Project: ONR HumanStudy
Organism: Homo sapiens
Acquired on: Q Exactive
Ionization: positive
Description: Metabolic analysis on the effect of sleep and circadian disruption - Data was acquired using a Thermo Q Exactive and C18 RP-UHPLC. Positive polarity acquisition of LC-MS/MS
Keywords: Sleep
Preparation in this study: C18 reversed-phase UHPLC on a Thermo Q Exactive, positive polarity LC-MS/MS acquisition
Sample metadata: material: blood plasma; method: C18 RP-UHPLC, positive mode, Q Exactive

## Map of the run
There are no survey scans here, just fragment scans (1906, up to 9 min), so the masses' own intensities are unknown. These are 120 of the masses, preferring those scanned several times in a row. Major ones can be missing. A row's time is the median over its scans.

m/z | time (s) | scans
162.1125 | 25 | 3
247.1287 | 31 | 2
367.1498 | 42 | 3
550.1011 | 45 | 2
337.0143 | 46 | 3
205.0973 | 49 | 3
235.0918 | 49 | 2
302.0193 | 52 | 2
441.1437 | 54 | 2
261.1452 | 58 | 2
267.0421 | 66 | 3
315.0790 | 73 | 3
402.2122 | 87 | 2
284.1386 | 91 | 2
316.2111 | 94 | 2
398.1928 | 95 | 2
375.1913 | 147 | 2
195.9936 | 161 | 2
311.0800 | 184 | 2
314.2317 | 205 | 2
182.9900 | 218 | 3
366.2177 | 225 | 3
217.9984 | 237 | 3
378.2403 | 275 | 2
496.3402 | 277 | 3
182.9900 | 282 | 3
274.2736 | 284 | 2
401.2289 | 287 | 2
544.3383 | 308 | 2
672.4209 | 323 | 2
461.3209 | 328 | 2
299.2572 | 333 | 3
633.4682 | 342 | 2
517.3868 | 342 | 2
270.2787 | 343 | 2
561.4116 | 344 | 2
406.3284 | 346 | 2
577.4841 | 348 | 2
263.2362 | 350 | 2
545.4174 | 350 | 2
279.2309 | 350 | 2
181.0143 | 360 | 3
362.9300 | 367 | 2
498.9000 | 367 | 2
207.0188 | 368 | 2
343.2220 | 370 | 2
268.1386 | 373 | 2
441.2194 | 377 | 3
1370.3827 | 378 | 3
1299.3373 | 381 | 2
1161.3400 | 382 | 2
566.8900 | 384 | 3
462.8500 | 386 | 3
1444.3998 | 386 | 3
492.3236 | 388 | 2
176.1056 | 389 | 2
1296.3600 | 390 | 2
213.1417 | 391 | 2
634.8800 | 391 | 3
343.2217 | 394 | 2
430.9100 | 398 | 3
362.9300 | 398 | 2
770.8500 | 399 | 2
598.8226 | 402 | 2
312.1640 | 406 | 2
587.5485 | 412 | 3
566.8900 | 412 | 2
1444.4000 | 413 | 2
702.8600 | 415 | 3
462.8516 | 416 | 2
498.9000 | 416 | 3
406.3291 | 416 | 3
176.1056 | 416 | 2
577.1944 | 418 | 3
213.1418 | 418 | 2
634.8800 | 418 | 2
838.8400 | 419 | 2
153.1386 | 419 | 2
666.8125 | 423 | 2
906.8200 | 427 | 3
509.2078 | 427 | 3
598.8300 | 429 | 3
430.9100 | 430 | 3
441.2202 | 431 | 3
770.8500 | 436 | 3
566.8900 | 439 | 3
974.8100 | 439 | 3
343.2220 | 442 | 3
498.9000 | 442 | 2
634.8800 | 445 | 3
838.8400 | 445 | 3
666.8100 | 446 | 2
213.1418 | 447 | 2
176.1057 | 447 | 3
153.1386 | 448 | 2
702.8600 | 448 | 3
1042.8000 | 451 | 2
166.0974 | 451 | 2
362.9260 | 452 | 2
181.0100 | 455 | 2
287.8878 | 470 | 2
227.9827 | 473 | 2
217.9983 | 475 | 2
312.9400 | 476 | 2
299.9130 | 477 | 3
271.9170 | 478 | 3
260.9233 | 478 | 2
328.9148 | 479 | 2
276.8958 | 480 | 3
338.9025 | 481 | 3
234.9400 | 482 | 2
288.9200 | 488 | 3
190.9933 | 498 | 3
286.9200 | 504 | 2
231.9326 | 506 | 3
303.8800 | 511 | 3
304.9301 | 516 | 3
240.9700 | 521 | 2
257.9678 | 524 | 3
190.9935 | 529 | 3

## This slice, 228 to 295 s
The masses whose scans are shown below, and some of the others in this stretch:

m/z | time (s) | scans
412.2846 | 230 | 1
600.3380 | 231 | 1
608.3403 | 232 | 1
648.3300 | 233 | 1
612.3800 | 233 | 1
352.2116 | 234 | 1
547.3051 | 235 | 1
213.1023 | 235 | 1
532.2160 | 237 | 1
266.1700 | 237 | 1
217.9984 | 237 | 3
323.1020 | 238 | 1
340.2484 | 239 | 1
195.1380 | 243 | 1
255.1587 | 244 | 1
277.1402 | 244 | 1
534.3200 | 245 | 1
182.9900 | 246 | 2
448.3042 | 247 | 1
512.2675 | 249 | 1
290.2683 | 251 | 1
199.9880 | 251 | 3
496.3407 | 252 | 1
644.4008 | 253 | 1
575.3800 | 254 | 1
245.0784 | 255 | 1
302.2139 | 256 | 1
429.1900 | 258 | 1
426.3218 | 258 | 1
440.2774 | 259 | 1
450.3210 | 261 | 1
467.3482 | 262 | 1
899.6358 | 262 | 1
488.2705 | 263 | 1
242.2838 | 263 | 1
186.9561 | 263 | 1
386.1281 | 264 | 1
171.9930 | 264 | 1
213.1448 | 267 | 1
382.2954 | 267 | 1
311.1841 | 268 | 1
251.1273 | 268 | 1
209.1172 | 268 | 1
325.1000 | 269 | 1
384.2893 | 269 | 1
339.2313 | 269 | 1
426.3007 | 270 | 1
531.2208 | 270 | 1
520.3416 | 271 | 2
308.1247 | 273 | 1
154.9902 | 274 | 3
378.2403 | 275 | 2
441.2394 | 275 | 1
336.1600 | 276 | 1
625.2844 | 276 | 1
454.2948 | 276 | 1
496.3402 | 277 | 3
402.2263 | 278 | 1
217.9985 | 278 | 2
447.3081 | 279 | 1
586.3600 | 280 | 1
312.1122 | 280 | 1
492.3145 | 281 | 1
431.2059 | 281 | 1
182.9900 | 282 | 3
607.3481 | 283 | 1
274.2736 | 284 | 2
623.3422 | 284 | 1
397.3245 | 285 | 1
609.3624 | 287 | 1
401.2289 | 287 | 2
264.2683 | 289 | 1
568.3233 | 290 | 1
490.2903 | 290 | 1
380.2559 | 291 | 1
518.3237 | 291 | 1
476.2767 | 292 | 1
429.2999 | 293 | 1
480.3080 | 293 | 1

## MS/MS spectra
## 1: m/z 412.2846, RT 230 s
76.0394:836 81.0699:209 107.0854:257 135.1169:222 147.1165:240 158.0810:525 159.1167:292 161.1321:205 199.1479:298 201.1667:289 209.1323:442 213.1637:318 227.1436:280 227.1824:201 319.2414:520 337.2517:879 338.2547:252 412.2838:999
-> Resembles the [M+H-2H2O]+ spectrum of glycodeoxycholic acid (CC(CCC(=O)NCC(=O)O)C1CCC2C3CCC4CC(O)CCC4(C)C3CC(O)C12C, m/z 414.3003); the precursor differs by -H2. That gives C26H38NO3+. Treat the relationship as a lead only.
Fragment ions: 412.2838 = C26H38NO3+ precursor | 337.2517 = C24H33O+ (C2H5NO2 lost) | 319.2414 = C24H31+ (C2H7NO3 lost) | 227.1436 = C16H19O+ (C10H19NO2 lost) | 213.1637 = C16H21+ (C10H17NO3 lost) | 209.1323 = C16H17+ | 199.1479 = C15H19+ | 161.1321 = C12H17+ | 159.1167 = C12H15+ | 158.0810 = C7H12NO3+ | 147.1165 = C11H15+ | 135.1169 = C10H15+ | 107.0854 = C8H11+ | 81.0699 = C6H9+ | 76.0394 = C2H6NO2+

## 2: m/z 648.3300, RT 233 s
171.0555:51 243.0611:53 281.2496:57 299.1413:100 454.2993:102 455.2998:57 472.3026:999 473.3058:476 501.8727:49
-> C32H51NNaO11+; most likely C32H51NO11 as [M+Na]+. No structure assigned.
Possible structures for C32H51NO11 [M+Na]+ (probability): Glycochenodeoxycholic acid 3-glucuronide, CC(CCC(=O)NCC(=O)O)C1CCC2C3C(O)CC4CC(OC5OC(C(=O)O)C(O)C(O)C5O)CCC4(C)C3CCC12C, p=14% | CC(CCC(=O)NCC(=O)O)C1CCC2C3CCC4CC(OC5OC(C(=O)O)C(O)C(O)C5O)CCC4(C)C3CC(O)C12C (in silico), p=10% | not listed, p=76%
Fragment ions: 472.3026 = C26H43NNaO5+ (C6H8O6 lost) | 454.2993 = C21H44NO9+ (C11H7NaO2 lost) | 243.0611 = C12H12NaO4+

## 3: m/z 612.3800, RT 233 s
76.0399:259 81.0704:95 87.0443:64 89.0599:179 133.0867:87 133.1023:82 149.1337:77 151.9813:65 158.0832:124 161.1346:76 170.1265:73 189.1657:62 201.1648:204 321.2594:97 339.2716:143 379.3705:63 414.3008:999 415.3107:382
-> By mass alone: 133.0867 C6H13O3+, 89.0599 C4H9O2+, 87.0443 C4H7O2+, 81.0704 C6H9+, 76.0399 C2H6NO2+. Often a marker: 89.0599 (polyethylene glycol unit); isomers are possible.

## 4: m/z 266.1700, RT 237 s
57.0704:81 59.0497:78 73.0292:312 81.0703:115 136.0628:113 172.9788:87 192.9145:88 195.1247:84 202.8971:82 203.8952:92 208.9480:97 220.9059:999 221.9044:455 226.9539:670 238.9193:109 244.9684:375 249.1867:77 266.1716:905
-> By mass alone: 81.0703 C6H9+, 73.0292 C3H5O2+, 59.0497 C3H7O+, 57.0704 C4H9+.

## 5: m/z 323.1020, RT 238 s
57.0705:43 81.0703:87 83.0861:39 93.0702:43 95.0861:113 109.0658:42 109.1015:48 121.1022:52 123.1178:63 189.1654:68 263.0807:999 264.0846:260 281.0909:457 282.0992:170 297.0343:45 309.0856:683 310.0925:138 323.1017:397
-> Tentatively COC(=O)c1cc2c([nH]c3ccccc32)c(-c2ccc(CO)o2)n1 (C18H14N2O4, [M+H]+).
Possible structures for C18H14N2O4 [M+H]+ (probability): COC(=O)c1cc2c([nH]c3ccccc32)c(-c2ccc(CO)o2)n1, p=60% | not listed, p=40%
Fragment ions: 323.1017 = C18H15N2O4+ precursor | 309.0856 = C17H13N2O4+ (CH2 lost) | 282.0992 = C16H14N2O3+• | 281.0909 = C16H13N2O3+ (C2H2O lost) | 263.0807 = C16H11N2O2+ (C2H4O2 lost) | 109.0658 = C7H9O+ | 93.0702 = C7H9+ | 81.0703 = C6H9+

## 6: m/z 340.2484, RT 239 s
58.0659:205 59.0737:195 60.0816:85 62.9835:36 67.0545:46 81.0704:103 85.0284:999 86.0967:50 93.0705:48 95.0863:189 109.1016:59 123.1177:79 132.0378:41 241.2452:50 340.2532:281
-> Composition C19H34NO4+; not identified further.
Fragment ions: 123.1177 = C9H15+ | 109.1016 = C8H13+ | 95.0863 = C7H11+ | 93.0705 = C7H9+ | 86.0967 = C5H12N+ | 85.0284 = C4H5O2+ | 81.0704 = C6H9+ | 67.0545 = C5H7+ | 60.0816 = C3H10N+ | 58.0659 = C3H8N+

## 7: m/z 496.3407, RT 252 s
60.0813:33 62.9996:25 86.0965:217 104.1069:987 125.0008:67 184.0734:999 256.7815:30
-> [M+H]+ of LPC 16:0, C24H50NO7P (rule-based lipid annotation). The spectrum gives chain length, not branching or attachment site.
Fragment ions: 184.0734 = C5H15NO4P+ | 125.0008 = C2H6O4P+ | 104.1069 = C5H14NO+ | 86.0965 = C5H12N+

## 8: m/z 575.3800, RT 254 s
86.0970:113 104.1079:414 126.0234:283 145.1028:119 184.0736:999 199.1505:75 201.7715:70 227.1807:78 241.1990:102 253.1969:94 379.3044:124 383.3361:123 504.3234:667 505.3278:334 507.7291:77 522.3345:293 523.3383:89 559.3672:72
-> Tentatively the lipid LPC 21:4 (C29H52NO7P, [M+NH4]+).
Fragment ions: 522.3345 = C29H49NO5P+ (2 H2O + NH3 lost) | 505.3278 = C26H50O7P+ (C3H6N2 lost) | 504.3234 = C29H47NO4P+ | 227.1807 = C17H23+ | 184.0736 = C5H15NO4P+ | 104.1079 = C5H14NO+ | 86.0970 = C5H12N+

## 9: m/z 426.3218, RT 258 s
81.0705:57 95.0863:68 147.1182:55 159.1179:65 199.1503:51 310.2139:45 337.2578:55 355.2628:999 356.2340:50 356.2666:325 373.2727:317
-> [M+NH4]+ of C24H40O5; probably cholic acid, CC(CCC(=O)O)C1CCC2C3C(O)CC4CC(O)CCC4(C)C3CC(O)C12C or a near isomer. Class: Steroids and steroid derivatives.
Possible structures for C24H40O5 [M+NH4]+ (probability): cholic acid, CC(CCC(=O)O)C1CCC2C3C(O)CC4CC(O)CCC4(C)C3CC(O)C12C, p=37% | 6a,12a-Dihydroxylithocholic acid, CC(CCC(=O)O)C1CCC2C3CC(O)C4CC(O)CCC4(C)C3CC(O)C12C, p=5% | avicholic acid, CC(CCC(=O)O)C1C(O)CC2C3C(O)CC4CC(O)CCC4(C)C3CCC21C, p=4% | not listed, p=54%
Fragment ions: 373.2727 = C24H37O3+ (2 H2O + NH3 lost) | 355.2628 = C24H35O2+ | 95.0863 = C7H11+ | 81.0705 = C6H9+

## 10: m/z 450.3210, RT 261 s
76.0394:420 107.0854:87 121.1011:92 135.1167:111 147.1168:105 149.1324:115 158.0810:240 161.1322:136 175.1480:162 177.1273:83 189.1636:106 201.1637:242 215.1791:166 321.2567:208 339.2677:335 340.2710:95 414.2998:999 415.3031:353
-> [M+H]+, C26H43NO5, CC(CCC(=O)NCC(=O)O)C1CCC2C3C(O)CC4CC(O)CCC4(C)C3CCC12C, Glycoursodeoxycholic acid [level 2] No standard was run, so an isomer is possible.
Fragment ions: 414.2998 = C26H40NO3+ (2 H2O lost) | 339.2677 = C24H35O+ | 321.2567 = C24H33+ | 215.1791 = C16H23+ | 201.1637 = C15H21+ | 189.1636 = C14H21+ | 177.1273 = C12H17O+ | 175.1480 = C13H19+ | 161.1322 = C12H17+ | 158.0810 = C7H12NO3+ | 149.1324 = C11H17+ | 147.1168 = C11H15+ | 135.1167 = C10H15+ | 121.1011 = C9H13+ | 107.0854 = C8H11+ | 76.0394 = C2H6NO2+

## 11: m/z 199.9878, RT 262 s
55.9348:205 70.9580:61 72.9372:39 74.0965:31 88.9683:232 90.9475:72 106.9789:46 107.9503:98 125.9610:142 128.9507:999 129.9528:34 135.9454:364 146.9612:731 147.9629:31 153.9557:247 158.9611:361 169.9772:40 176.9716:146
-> Likely inorganic or metal-containing ion.

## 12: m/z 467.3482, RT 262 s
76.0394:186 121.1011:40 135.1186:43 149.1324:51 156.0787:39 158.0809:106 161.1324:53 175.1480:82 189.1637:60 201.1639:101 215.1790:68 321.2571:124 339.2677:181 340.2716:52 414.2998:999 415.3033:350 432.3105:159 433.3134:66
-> Elutes with scan 10, and the two masses fit one molecule, C26H43NO5, as [M+H]+ there and [M+NH4]+ here. [M+NH4]+ of C26H43NO5; probably Glycoursodeoxycholic acid, CC(CCC(=O)NCC(=O)O)C1CCC2C3C(O)CC4CC(O)CCC4(C)C3CCC12C or a near isomer. Class: Steroids and steroid derivatives.
Fragment ions: 432.3105 = C26H42NO4+ (H2O + NH3 lost) | 414.2998 = C26H40NO3+ (2 H2O + NH3 lost) | 339.2677 = C24H35O+ | 321.2571 = C24H33+ | 215.1790 = C16H23+ | 201.1639 = C15H21+ | 189.1637 = C14H21+ | 175.1480 = C13H19+ | 161.1324 = C12H17+ | 158.0809 = C7H12NO3+ | 149.1324 = C11H17+ | 76.0394 = C2H6NO2+

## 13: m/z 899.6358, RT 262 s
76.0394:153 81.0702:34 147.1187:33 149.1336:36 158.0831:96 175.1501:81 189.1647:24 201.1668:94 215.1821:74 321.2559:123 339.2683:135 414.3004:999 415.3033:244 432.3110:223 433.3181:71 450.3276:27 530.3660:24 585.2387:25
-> Elutes with scan 10, and together they fit one molecule, C26H43NO5, as [M+H]+ there and [2M+H]+ here. The ion is then C52H87N2O10+.
Fragment ions: 432.3110 = C26H42NO4+ | 414.3004 = C26H40NO3+ | 339.2683 = C24H35O+ | 321.2559 = C24H33+ | 76.0394 = C2H6NO2+

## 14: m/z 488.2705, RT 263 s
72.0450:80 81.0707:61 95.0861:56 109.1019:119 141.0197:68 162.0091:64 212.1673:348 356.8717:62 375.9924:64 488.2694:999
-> Tentative composition C33H34N3O+. This scan alone may not settle the call.

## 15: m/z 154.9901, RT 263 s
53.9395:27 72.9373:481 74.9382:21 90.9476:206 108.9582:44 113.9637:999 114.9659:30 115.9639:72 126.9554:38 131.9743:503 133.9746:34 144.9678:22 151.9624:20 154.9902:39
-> Likely inorganic or metal-containing ion.

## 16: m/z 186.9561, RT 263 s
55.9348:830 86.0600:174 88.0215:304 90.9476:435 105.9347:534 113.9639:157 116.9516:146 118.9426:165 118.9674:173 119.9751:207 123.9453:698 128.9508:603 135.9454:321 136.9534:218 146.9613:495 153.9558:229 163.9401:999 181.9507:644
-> Likely inorganic or metal-containing ion.

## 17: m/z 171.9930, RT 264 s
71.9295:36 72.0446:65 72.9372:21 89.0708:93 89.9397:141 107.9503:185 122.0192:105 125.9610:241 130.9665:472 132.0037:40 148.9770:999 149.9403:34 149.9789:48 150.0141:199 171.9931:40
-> Likely inorganic or metal-containing ion.

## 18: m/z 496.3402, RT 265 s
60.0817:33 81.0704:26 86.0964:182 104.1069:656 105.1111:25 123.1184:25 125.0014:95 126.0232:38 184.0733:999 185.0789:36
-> Lipid: LPC 16:0 (C24H50NO7P, [M+H]+). The spectrum gives chain length, not branching or attachment site.
Fragment ions: 184.0733 = C5H15NO4P+ | 104.1069 = C5H14NO+ | 86.0964 = C5H12N+

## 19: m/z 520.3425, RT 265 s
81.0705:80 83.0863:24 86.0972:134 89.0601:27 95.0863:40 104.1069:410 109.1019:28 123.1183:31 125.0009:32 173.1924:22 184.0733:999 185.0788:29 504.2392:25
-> lysophosphatidylcholine; LPC 18:2; C26H50NO7P; [M+H]+.
Fragment ions: 184.0733 = C5H15NO4P+ | 104.1069 = C5H14NO+ | 86.0972 = C5H12N+ | 81.0705 = C6H9+

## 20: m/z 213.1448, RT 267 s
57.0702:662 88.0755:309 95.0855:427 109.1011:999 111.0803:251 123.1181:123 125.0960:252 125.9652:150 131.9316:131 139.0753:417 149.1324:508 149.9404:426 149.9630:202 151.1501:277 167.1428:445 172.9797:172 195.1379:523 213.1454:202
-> By mass alone: 57.0702 C4H9+.

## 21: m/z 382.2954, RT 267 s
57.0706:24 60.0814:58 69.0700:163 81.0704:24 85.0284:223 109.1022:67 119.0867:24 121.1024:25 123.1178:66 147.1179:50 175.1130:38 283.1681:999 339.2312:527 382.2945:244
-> Tentative composition C22H40NO4+. Much of the strong signal is not assigned to this ion.

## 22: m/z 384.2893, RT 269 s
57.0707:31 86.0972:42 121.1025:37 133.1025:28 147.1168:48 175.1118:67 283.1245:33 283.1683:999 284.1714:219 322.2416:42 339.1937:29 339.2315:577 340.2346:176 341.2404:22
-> Composition C25H38NO2+; not identified further.
Fragment ions: 339.2315 = C23H31O2+ (C2H7N lost) | 283.1683 = C19H23O2+ (C6H15N lost) | 175.1118 = C12H15O+ | 147.1168 = C11H15+ | 86.0972 = C5H12N+

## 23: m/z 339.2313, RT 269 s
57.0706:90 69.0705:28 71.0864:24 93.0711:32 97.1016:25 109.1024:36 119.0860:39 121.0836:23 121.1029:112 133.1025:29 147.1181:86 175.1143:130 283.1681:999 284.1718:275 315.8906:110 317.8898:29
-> Candidate ion formulas, none certain: C23H31O2+, score 0.54. If C23H31O2+: fragment formulas: 283.1681 C19H23O2+, 57.0706 C4H9+. Precursor loses C4H8 to 283.1681.

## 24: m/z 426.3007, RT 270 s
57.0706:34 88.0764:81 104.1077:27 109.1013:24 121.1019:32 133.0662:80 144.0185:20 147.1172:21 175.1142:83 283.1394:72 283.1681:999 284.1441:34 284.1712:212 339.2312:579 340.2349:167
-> Composition C27H40NO3+; not identified further.
Fragment ions: 339.2312 = C23H31O2+ (C4H9NO lost) | 283.1681 = C19H23O2+ (C8H17NO lost) | 88.0764 = C4H10NO+

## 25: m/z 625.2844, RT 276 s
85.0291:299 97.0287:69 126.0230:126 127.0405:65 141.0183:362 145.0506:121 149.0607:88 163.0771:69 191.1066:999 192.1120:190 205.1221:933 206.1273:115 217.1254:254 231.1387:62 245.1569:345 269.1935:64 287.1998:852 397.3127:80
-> Composition C31H45O13+; not identified further.
Fragment ions: 287.1998 = C19H27O2+ | 231.1387 = C15H19O2+ | 205.1221 = C13H17O2+ | 191.1066 = C12H15O2+ | 141.0183 = C6H5O4+ | 97.0287 = C5H5O2+ | 85.0291 = C4H5O2+

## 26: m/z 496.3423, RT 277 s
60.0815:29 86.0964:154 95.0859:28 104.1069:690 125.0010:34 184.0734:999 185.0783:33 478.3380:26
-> lysophosphatidylcholine; LPC 16:0; C24H50NO7P; [M+H]+. Branching and the place of the chain on the backbone are not determined.
Fragment ions: 184.0734 = C5H15NO4P+ | 104.1069 = C5H14NO+ | 86.0964 = C5H12N+

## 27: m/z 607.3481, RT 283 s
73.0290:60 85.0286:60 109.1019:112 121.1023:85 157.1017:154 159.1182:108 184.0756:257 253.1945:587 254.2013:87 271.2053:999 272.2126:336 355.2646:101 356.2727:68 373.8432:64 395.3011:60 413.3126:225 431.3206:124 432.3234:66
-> Composition C33H51O10+; not identified further.
Fragment ions: 395.3011 = C20H43O7+ | 355.2646 = C24H35O2+ | 272.2126 = C19H28O+• | 271.2053 = C19H27O+ | 253.1945 = C19H25+ | 157.1017 = C12H13+ | 109.1019 = C8H13+ | 85.0286 = C4H5O2+ | 73.0290 = C3H5O2+

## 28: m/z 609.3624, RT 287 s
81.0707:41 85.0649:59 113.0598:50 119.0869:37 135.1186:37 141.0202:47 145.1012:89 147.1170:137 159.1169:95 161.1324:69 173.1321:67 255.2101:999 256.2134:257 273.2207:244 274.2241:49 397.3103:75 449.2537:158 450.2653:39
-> C33H53O10+; most likely C33H52O10 as [M+H]+. No structure assigned.
Fragment ions: 449.2537 = C25H37O7+ (C8H16O3 lost) | 397.3103 = C27H41O2+ | 273.2207 = C19H29O+ | 255.2101 = C19H27+ | 173.1321 = C13H17+ | 161.1324 = C12H17+ | 159.1169 = C12H15+ | 147.1170 = C11H15+ | 145.1012 = C11H13+ | 113.0598 = C6H9O2+ | 85.0649 = C5H9O+ | 81.0707 = C6H9+

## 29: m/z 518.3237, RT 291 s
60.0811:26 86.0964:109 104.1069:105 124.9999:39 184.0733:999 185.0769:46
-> Composition C24H50NNaO7P+; not identified further. This ion alone may not settle the call.
Fragment ions: 104.1069 = C5H14NO+ | 86.0964 = C5H12N+

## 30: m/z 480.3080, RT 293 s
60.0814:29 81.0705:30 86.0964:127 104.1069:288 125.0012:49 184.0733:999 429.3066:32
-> Lipid: LPC 15:1 (C23H46NO7P, [M+H]+).
Fragment ions: 184.0733 = C5H15NO4P+ | 104.1069 = C5H14NO+ | 86.0964 = C5H12N+

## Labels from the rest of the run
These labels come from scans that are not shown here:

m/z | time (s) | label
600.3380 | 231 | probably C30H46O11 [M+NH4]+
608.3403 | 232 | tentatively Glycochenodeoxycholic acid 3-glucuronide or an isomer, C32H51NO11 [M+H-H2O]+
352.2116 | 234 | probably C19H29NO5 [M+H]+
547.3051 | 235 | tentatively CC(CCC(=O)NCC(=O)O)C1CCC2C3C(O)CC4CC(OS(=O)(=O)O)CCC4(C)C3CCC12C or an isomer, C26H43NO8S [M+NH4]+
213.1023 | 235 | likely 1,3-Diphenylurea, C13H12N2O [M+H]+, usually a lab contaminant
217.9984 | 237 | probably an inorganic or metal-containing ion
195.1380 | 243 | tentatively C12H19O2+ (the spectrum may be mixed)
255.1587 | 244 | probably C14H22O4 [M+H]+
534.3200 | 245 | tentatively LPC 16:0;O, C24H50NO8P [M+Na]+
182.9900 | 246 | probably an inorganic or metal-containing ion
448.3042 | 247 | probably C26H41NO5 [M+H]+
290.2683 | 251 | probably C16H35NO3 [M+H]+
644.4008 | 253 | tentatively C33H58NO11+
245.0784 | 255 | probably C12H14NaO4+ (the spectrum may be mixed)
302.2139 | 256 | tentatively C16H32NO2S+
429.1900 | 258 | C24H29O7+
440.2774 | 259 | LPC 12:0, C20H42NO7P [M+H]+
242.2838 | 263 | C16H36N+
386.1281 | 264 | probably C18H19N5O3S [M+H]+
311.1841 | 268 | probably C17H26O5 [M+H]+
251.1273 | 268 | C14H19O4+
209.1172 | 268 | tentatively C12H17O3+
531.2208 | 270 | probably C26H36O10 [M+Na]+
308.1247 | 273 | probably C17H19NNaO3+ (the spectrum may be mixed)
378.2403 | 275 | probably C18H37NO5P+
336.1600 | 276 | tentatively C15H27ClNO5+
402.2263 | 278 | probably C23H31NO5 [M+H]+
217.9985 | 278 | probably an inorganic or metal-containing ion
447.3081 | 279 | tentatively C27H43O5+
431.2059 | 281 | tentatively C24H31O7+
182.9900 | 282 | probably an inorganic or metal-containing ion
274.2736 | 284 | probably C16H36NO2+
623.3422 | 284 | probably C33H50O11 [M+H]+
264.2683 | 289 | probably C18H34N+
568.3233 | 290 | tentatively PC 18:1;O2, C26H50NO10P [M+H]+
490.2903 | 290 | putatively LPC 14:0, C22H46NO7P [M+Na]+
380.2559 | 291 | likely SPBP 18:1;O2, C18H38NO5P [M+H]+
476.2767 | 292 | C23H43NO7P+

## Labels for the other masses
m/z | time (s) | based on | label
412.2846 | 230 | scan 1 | C26H38NO3+
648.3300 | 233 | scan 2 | probably C32H51NO11 [M+Na]+
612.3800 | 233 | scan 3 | unassigned
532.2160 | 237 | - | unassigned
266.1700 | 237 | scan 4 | unassigned
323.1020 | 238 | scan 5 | tentatively COC(=O)c1cc2c([nH]c3ccccc32)c(-c2ccc(CO)o2)n1, C18H14N2O4 [M+H]+
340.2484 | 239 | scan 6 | C19H34NO4+
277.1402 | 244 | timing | probably [M+Na]+ of the molecule that gives 255.1587 (C14H22O4)
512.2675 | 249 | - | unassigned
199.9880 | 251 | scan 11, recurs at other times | probably an inorganic or metal-containing ion (perhaps background, or a peak's tail)
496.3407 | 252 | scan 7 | LPC 16:0, C24H50NO7P [M+H]+
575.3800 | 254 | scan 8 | tentatively LPC 21:4, C29H52NO7P [M+NH4]+
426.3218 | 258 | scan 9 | likely cholic acid or an isomer, C24H40O5 [M+NH4]+
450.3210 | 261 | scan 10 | putatively Glycoursodeoxycholic acid, C26H43NO5 [M+H]+
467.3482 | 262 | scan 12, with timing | probably [M+NH4]+ of the molecule that gives 450.3210 (putatively Glycoursodeoxycholic acid)
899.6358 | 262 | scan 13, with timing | probably [2M+H]+ of the molecule that gives 450.3210 (putatively Glycoursodeoxycholic acid)
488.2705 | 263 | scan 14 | tentatively C33H34N3O+
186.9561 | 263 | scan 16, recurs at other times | probably an inorganic or metal-containing ion (perhaps background, or a peak's tail)
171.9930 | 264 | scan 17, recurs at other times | probably an inorganic or metal-containing ion (perhaps background, or a peak's tail)
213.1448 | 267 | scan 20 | unassigned
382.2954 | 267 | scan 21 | tentatively C22H40NO4+ (the spectrum may be mixed)
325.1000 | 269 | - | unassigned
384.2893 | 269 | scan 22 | C25H38NO2+
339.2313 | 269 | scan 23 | unassigned
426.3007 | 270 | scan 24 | C27H40NO3+
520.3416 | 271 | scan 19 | LPC 18:2, C26H50NO7P [M+H]+
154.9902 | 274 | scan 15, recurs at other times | probably an inorganic or metal-containing ion (perhaps background, or a peak's tail)
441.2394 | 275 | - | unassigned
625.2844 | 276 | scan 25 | C31H45O13+
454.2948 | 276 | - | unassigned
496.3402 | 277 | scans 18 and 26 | LPC 16:0, C24H50NO7P [M+H]+
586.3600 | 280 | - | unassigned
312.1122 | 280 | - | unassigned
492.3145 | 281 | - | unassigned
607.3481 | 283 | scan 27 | C33H51O10+
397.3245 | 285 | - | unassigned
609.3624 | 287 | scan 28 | probably C33H52O10 [M+H]+
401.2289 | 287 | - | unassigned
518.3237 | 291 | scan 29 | probably C24H50NNaO7P+
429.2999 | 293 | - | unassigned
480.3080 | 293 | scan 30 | LPC 15:1, C23H46NO7P [M+H]+

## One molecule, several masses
- At 244 s, 2 masses probably come from one molecule, C14H22O4: 255.1587 [M+H]+ and 277.1402 [M+Na]+.
- At 261 s, 3 masses probably come from one molecule, putatively Glycoursodeoxycholic acid (C26H43NO5): 450.3210 [M+H]+, 467.3482 [M+NH4]+ and 899.6358 [2M+H]+.